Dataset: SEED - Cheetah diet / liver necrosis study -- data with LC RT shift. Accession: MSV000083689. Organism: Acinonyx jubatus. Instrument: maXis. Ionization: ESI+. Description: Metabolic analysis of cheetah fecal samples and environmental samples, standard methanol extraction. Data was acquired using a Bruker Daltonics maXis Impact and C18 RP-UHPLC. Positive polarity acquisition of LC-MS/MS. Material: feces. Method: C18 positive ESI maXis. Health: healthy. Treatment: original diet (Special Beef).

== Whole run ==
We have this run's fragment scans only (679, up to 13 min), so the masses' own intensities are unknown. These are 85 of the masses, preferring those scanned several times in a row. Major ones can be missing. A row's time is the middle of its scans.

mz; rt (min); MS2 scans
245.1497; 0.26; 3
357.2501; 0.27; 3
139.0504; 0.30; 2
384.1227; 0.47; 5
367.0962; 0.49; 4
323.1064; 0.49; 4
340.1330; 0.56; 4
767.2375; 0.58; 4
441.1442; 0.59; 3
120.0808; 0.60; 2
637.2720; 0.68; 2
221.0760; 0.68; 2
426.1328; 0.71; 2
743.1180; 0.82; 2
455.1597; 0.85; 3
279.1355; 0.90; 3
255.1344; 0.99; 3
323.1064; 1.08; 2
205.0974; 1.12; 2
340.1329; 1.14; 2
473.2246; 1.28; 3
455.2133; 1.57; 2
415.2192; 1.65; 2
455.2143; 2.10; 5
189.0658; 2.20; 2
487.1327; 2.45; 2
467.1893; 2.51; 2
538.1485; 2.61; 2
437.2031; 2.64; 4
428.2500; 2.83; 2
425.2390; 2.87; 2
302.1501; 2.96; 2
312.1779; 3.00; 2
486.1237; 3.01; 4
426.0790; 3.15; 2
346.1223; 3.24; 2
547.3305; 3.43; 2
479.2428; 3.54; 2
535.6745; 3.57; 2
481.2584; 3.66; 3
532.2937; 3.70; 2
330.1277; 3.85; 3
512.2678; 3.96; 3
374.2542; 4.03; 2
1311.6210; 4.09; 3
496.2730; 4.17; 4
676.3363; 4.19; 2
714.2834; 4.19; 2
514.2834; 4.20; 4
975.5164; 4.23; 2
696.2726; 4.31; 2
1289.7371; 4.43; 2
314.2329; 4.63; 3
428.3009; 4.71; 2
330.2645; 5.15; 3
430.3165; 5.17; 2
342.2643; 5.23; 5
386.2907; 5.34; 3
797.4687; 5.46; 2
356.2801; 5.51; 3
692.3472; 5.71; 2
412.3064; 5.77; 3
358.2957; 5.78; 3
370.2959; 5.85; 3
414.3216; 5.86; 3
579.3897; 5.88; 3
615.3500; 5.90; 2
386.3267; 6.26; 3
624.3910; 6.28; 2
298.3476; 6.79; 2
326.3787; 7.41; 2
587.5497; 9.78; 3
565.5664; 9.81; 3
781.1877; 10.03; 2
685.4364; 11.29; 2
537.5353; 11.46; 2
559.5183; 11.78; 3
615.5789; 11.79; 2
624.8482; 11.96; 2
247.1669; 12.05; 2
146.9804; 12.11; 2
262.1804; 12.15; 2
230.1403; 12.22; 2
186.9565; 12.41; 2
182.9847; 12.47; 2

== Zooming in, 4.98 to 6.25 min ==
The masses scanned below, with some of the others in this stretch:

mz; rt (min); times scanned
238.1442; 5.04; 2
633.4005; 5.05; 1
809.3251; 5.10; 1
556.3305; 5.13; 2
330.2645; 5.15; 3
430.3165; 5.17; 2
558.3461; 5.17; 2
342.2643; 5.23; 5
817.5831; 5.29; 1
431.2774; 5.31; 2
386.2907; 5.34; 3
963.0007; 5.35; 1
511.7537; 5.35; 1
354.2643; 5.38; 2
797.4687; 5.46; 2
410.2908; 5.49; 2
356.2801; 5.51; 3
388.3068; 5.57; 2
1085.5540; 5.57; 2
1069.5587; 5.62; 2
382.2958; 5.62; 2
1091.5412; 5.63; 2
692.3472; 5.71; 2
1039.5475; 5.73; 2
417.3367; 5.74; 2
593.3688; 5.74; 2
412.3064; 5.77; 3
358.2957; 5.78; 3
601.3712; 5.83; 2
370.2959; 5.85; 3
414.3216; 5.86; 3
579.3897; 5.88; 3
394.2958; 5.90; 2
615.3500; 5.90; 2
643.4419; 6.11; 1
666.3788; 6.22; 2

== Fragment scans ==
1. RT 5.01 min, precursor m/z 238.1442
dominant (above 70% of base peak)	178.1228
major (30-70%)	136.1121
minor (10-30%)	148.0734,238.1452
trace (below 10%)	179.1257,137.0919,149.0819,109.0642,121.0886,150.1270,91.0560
C13H20NO3+; most likely C13H19NO3 as [M+H]+. No structure assigned.
Peak assignments:
  109.0642 C7H9O+
  136.1121 C9H14N+
  178.1228 C11H16NO+ (C2H4O2 lost)
  238.1452 precursor

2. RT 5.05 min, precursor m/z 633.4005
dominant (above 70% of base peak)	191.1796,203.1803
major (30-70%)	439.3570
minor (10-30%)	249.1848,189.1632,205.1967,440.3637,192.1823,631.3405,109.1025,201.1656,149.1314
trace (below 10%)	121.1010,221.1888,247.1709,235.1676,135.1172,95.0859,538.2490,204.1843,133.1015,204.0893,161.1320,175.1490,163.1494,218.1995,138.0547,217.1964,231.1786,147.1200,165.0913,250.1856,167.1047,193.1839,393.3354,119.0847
[M+H]+ of C36H56O9; probably Calenduloside E, CC1(C)CCC2(C(=O)O)CCC3(C)C(=CCC4C5(C)CCC(OC6OC(C(=O)O)C(O)C(O)C6O)C(C)(C)C5CCC43C)C2C1 or a near isomer. Class: Prenol lipids.
Peak assignments:
  95.0859 C7H11+
  121.1010 C9H13+
  133.1015 C10H13+
  135.1172 C10H15+
  161.1320 C12H17+
  175.1490 C13H19+
  189.1632 C14H21+
  191.1796 C14H23+
  203.1803 C15H23+
  249.1848 C16H25O2+
  439.3570 C30H47O2+
  440.3637 C30H48O2+•

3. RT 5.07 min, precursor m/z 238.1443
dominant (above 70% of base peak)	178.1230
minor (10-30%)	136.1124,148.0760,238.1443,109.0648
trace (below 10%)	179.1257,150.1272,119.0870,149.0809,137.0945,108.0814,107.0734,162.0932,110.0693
C13H20NO3+; most likely C13H19NO3 as [M+H]+. No structure assigned.
Peak assignments:
  108.0814 C7H10N+
  109.0648 C7H9O+
  136.1124 C9H14N+
  148.0760 C9H10NO+ (C4H10O2 lost)
  150.1272 C10H16N+ (C3H4O3 lost)
  178.1230 C11H16NO+ (C2H4O2 lost)
  238.1443 precursor

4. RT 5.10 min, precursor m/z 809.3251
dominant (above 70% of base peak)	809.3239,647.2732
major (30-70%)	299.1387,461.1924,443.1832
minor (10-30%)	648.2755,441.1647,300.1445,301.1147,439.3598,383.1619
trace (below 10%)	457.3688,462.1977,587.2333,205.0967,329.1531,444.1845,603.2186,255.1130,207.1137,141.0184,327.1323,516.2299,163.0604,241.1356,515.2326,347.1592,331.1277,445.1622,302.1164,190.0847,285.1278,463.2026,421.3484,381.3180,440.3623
Tentative composition C40H49N4O14+.
Peak assignments:
  141.0184 C6H5O4+
  163.0604 C6H11O5+
  205.0967 C11H13N2O2+
  207.1137 C11H15N2O2+
  255.1130 C15H15N2O2+
  285.1278 C21H17O+
  299.1387 C17H19N2O3+
  301.1147 C11H17N4O6+
  329.1531 C23H21O2+
  331.1277 C17H19N2O5+
  347.1592 C18H23N2O5+
  383.1619 C21H23N2O5+
  443.1832 C23H27N2O7+
  445.1622 C22H25N2O8+
  461.1924 C23H29N2O8+
  515.2326 C21H39O14+
  516.2299 C20H38NO14+
  603.2186 C29H35N2O12+
  647.2732 C34H39N4O9+
  809.3239 precursor

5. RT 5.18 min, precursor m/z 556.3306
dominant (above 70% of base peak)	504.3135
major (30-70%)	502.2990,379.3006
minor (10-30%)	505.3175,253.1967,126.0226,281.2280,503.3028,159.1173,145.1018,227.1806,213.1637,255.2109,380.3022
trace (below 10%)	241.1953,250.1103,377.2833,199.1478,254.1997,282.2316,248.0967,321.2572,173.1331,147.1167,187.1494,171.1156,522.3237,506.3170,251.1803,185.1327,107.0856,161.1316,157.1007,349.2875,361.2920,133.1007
Ion formula C29H50NO7S+; adduct and structure open.

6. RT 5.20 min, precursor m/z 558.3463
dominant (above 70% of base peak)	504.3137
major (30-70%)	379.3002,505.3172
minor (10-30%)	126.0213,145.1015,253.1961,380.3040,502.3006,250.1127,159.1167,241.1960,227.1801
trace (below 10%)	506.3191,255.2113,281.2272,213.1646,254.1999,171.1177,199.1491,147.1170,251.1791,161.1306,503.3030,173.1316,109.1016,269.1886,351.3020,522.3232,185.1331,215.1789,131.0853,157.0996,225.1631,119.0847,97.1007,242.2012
Tentatively CC(CCCC(C)C1CCC2C3C(O)CC4CC(O)CCC4(C)C3CC(O)C12C)C(=O)NCCS(=O)(=O)O or a related isomer (C29H51NO7S, [M+H]+). Class: Steroids and steroid derivatives.
Peak assignments:
  109.1016 C8H13+
  126.0213 C2H8NO3S+
  131.0853 C10H11+
  145.1015 C11H13+
  147.1170 C11H15+
  159.1167 C12H15+
  171.1177 C13H15+
  185.1331 C14H17+
  199.1491 C15H19+
  213.1646 C16H21+
  215.1789 C16H23+
  225.1631 C17H21+
  227.1801 C17H23+
  241.1960 C18H25+
  251.1791 C19H23+
  253.1961 C19H25+
  255.2113 C19H27+
  281.2272 C21H29+
  379.3002 C27H39O+
  504.3137 C29H46NO4S+ (3 H2O lost)
  522.3232 C29H48NO5S+ (2 H2O lost)
Candidates for C29H51NO7S [M+H]+, with the chance of each:
  CC(CCCC(C)C1CCC2C3C(O)CC4CC(O)CCC4(C)C3CC(O)C12C)C(=O)NCCS(=O)(=O)O, p=27%
  CC(CCCC(C)C1C(O)CC2C3C(O)CC4CC(O)CCC4(C)C3CCC21C)C(=O)NCCS(=O)(=O)O (in silico), p=6%
  CC(CCCC(C)C1CCC2C3C(O)CC4CC(O)CC(O)C4(C)C3CCC12C)C(=O)NCCS(=O)(=O)O, p=5%
  not listed, p=62%

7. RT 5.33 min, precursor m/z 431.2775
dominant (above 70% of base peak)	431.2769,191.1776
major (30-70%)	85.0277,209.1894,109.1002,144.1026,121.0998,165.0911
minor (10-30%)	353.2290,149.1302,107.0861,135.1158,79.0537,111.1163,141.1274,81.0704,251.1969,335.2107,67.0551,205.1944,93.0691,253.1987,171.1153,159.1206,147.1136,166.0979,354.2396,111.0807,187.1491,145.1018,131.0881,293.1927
Tentative composition C24H40NaO5+.
Peak assignments:
  67.0551 C5H7+
  79.0537 C6H7+
  81.0704 C6H9+
  85.0277 C4H5O2+
  93.0691 C7H9+
  107.0861 C8H11+
  111.0807 C7H11O+
  111.1163 C8H15+
  141.1274 C9H17O+
  145.1018 C11H13+
  165.0911 C10H13O2+
  187.1491 C14H19+
  205.1944 C15H25+
  209.1894 C14H25O+
  353.2290 C18H34NaO5+ (C6H6 lost)
  354.2396 C20H34O5+•
  431.2769 precursor

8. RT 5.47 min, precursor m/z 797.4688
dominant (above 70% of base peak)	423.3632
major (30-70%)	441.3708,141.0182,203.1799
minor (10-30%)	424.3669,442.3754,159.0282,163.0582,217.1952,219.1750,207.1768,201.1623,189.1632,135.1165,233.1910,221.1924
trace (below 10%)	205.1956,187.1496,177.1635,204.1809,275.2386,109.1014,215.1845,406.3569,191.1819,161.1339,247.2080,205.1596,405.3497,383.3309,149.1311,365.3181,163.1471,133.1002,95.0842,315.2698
Tentatively Soyasaponin III, CC1(C)CC(O)C2(C)CCC3(C)C(=CCC4C5(C)CCC(OC6OC(C(=O)O)C(O)C(O)C6OC6OC(CO)C(O)C(O)C6O)C(C)(CO)C5CCC43C)C2C1 or a related isomer (C42H68O14, [M+H]+). Class: Prenol lipids.
Peak assignments:
  109.1014 C8H13+
  135.1165 C10H15+
  141.0182 C6H5O4+
  159.0282 C6H7O5+
  177.1635 C13H21+
  189.1632 C14H21+
  203.1799 C15H23+
  205.1596 C14H21O+
  205.1956 C15H25+
  217.1952 C16H25+
  219.1750 C15H23O+
  233.1910 C16H25O+
  315.2698 C22H35O+
  383.3309 C27H43O+
  423.3632 C30H47O+

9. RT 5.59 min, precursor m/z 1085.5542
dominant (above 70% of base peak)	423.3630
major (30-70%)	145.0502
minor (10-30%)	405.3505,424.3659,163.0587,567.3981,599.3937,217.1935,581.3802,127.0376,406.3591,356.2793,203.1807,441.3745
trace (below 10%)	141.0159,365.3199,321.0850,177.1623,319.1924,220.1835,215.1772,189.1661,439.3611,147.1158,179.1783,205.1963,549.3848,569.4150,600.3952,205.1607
C54H85O22+; most likely C54H84O22 as [M+H]+. No structure assigned. Class: Prenol lipids. This ion alone may not settle the call.
Peak assignments:
  145.0502 C6H9O4+
  365.3199 C27H41+
  405.3505 C30H45+
  406.3591 C30H46+•
  423.3630 C30H47O+
  441.3745 C30H49O2+
  599.3937 C36H55O7+

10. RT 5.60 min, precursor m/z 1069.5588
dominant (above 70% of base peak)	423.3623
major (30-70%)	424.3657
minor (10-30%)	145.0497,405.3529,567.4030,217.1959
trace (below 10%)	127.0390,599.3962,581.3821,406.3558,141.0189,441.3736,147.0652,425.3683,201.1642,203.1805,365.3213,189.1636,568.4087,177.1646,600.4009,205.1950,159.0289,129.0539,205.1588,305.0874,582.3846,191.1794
[M+H]+ of C54H84O21; probably Soyasaponin bg, CC1=C(O)C(=O)CC(OC2CC(C)(C)CC3C4=CCC5C6(C)CCC(OC7OC(C(=O)O)C(O)C(O)C7OC7OC(CO)C(O)C(O)C7OC7OC(C)C(O)C(O)C7O)C(C)(CO)C6CCC5(C)C4(C)CCC23C)O1 or a near isomer.
Peak assignments:
  127.0390 C6H7O3+
  141.0189 C6H5O4+
  145.0497 C6H9O4+
  147.0652 C6H11O4+
  177.1646 C13H21+
  189.1636 C14H21+
  201.1642 C15H21+
  203.1805 C15H23+
  217.1959 C16H25+
  365.3213 C27H41+
  405.3529 C30H45+
  423.3623 C30H47O+
  441.3736 C30H49O2+
  599.3962 C36H55O7+

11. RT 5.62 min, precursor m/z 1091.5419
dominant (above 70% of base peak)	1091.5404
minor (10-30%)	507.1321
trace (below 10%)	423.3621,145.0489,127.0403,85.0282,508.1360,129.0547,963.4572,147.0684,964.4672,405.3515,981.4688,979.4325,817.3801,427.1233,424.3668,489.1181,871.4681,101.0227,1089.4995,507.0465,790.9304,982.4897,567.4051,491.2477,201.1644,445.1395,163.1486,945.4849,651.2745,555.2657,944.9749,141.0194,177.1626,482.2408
Elutes with scan 10, and the two masses fit one molecule, C54H84O21, as [M+H]+ there and [M+Na]+ here. [M+Na]+ of C54H84O21; probably Soyasaponin bg, CC1=C(O)C(=O)CC(OC2CC(C)(C)CC3C4=CCC5C6(C)CCC(OC7OC(C(=O)O)C(O)C(O)C7OC7OC(CO)C(O)C(O)C7OC7OC(C)C(O)C(O)C7O)C(C)(CO)C6CCC5(C)C4(C)CCC23C)O1 or a near isomer. Class: Prenol lipids.
Peak assignments:
  85.0282 C4H5O2+
  101.0227 C4H5O3+
  129.0547 C6H9O3+
  145.0489 C6H9O4+
  163.1486 C12H19+
  201.1644 C15H21+
  405.3515 C30H45+
  423.3621 C30H47O+
  427.1233 C19H23O11+
  507.1321 C18H28NaO15+
  817.3801 C37H62NaO18+
  1091.5404 precursor

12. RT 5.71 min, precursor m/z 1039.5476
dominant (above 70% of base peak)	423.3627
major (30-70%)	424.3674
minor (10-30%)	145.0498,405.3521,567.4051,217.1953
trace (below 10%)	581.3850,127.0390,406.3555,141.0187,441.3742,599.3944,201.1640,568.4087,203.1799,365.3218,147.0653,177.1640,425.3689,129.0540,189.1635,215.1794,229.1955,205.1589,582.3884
[M+H]+ of C53H82O20; probably 3-Rha(1-2)Ara(1-2)GluA-22-DDMP Soyasaponenol B (NMR), CC1=C(O)C(=O)CC(OC2CC(C)(C)CC3C4=CCC5C6(C)CCC(OC7OC(C(=O)O)C(O)C(O)C7OC7OCC(O)C(O)C7OC7OC(C)C(O)C(O)C7O)C(C)(CO)C6CCC5(C)C4(C)CCC23C)O1 or a near isomer. Class: Organooxygen compounds.
Peak assignments:
  127.0390 C6H7O3+
  129.0540 C6H9O3+
  141.0187 C6H5O4+
  145.0498 C6H9O4+
  147.0653 C6H11O4+
  177.1640 C13H21+
  189.1635 C14H21+
  201.1640 C15H21+
  203.1799 C15H23+
  217.1953 C16H25+
  365.3218 C27H41+
  405.3521 C30H45+
  423.3627 C30H47O+
  441.3742 C30H49O2+
  581.3850 C36H53O6+
  599.3944 C36H55O7+

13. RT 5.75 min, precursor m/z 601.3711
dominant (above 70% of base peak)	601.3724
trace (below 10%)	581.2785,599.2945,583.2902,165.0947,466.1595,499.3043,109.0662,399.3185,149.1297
Tentative composition C33H54NaO8+.

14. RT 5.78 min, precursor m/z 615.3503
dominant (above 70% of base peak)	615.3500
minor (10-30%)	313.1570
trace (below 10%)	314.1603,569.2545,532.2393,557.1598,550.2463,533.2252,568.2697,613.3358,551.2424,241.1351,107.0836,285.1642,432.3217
Ion formula C33H52NaO9+; adduct and structure open. This ion alone may not settle the call.

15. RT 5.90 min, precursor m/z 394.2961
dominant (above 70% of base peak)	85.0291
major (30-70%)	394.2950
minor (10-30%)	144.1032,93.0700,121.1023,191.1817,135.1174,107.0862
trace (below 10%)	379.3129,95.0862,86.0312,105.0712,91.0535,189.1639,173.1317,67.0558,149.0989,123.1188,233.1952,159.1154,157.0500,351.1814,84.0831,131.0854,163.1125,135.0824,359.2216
Tentative composition C23H40NO4+. This ion alone may not settle the call.
Peak assignments:
  85.0291 C4H5O2+
  91.0535 C7H7+
  93.0700 C7H9+
  95.0862 C7H11+
  107.0862 C8H11+
  121.1023 C9H13+
  135.1174 C10H15+
  173.1317 C13H17+
  189.1639 C14H21+
  394.2950 precursor

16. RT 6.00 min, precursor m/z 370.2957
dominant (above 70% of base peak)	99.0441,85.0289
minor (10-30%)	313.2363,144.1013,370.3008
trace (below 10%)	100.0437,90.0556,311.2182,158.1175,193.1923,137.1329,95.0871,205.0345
C21H40NO4+; most likely C21H40NO4 as [M]+. No structure assigned.
Peak assignments:
  85.0289 C4H5O2+
  90.0556 C3H8NO2+
  99.0441 C5H7O2+
  137.1329 C10H17+
  144.1013 C7H14NO2+
  158.1175 C8H16NO2+
  313.2363 C18H33O4+ (C3H7N lost)

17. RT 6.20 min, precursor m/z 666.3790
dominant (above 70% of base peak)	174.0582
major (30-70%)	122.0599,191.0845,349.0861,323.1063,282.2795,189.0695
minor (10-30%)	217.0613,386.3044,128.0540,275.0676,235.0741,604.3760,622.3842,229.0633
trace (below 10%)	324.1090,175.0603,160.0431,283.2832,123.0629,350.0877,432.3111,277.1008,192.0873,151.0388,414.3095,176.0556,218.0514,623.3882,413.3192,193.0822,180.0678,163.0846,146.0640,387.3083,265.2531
Tentative composition C34H56N3O8S+.
Peak assignments:
  122.0599 C7H8NO+
  151.0388 C8H7O3+
  160.0431 C6H10NO2S+
  174.0582 C7H12NO2S+
  176.0556 C6H10NO5+
  191.0845 C7H15N2O2S+
  193.0822 C6H13N2O5+
  217.0613 C11H9N2O3+
  282.2795 C18H36NO+
  386.3044 C25H40NO2+
  432.3111 C26H42NO4+

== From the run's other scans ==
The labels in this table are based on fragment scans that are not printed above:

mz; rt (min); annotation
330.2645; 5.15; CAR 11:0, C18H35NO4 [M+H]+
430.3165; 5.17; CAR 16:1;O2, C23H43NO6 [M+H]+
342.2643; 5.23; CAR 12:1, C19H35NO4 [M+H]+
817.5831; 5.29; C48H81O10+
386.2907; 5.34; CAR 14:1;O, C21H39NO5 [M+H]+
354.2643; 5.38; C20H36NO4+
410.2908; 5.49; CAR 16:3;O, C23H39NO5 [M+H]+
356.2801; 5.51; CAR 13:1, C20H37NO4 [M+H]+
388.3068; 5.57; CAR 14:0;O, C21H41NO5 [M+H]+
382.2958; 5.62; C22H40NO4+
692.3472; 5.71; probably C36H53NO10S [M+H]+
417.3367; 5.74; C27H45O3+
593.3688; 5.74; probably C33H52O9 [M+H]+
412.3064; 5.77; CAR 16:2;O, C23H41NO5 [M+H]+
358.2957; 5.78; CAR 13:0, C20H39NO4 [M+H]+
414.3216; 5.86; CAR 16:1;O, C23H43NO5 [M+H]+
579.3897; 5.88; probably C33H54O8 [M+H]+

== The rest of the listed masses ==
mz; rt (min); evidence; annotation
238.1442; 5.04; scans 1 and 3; probably C13H19NO3 [M+H]+
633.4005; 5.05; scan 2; likely Calenduloside E or an isomer, C36H56O9 [M+H]+
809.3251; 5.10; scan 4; tentatively C40H49N4O14+
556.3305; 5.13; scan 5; probably C29H50NO7S+
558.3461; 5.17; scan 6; tentatively CC(CCCC(C)C1CCC2C3C(O)CC4CC(O)CCC4(C)C3CC(O)C12C)C(=O)NCCS(=O)(=O)O or an isomer, C29H51NO7S [M+H]+
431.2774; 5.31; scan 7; tentatively C24H40NaO5+
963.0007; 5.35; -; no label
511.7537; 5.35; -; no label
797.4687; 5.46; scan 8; tentatively Soyasaponin III or an isomer, C42H68O14 [M+H]+
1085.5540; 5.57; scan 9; probably C54H84O22 [M+H]+
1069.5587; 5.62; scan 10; likely Soyasaponin bg or an isomer, C54H84O21 [M+H]+
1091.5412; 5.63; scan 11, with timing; probably [M+Na]+ of the molecule that gives 1069.5587 (likely Soyasaponin bg or an isomer)
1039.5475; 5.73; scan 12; likely 3-Rha(1-2)Ara(1-2)GluA-22-DDMP Soyasaponenol B (NMR) or an isomer, C53H82O20 [M+H]+
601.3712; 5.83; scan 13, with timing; probably [M+Na]+ of the molecule that gives 579.3897 (C33H54O8)
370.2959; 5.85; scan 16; probably C21H40NO4 [M]+
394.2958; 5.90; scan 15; tentatively C23H40NO4+
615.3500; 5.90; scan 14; probably C33H52NaO9+
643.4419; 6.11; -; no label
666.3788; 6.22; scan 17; tentatively C34H56N3O8S+

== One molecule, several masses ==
- At 5.62 min, 2 masses probably come from one molecule, likely Soyasaponin bg or an isomer (C54H84O21): 1069.5587 [M+H]+ and 1091.5412 [M+Na]+.
- At 5.88 min, 2 masses probably come from one molecule, C33H54O8: 579.3897 [M+H]+ and 601.3712 [M+Na]+.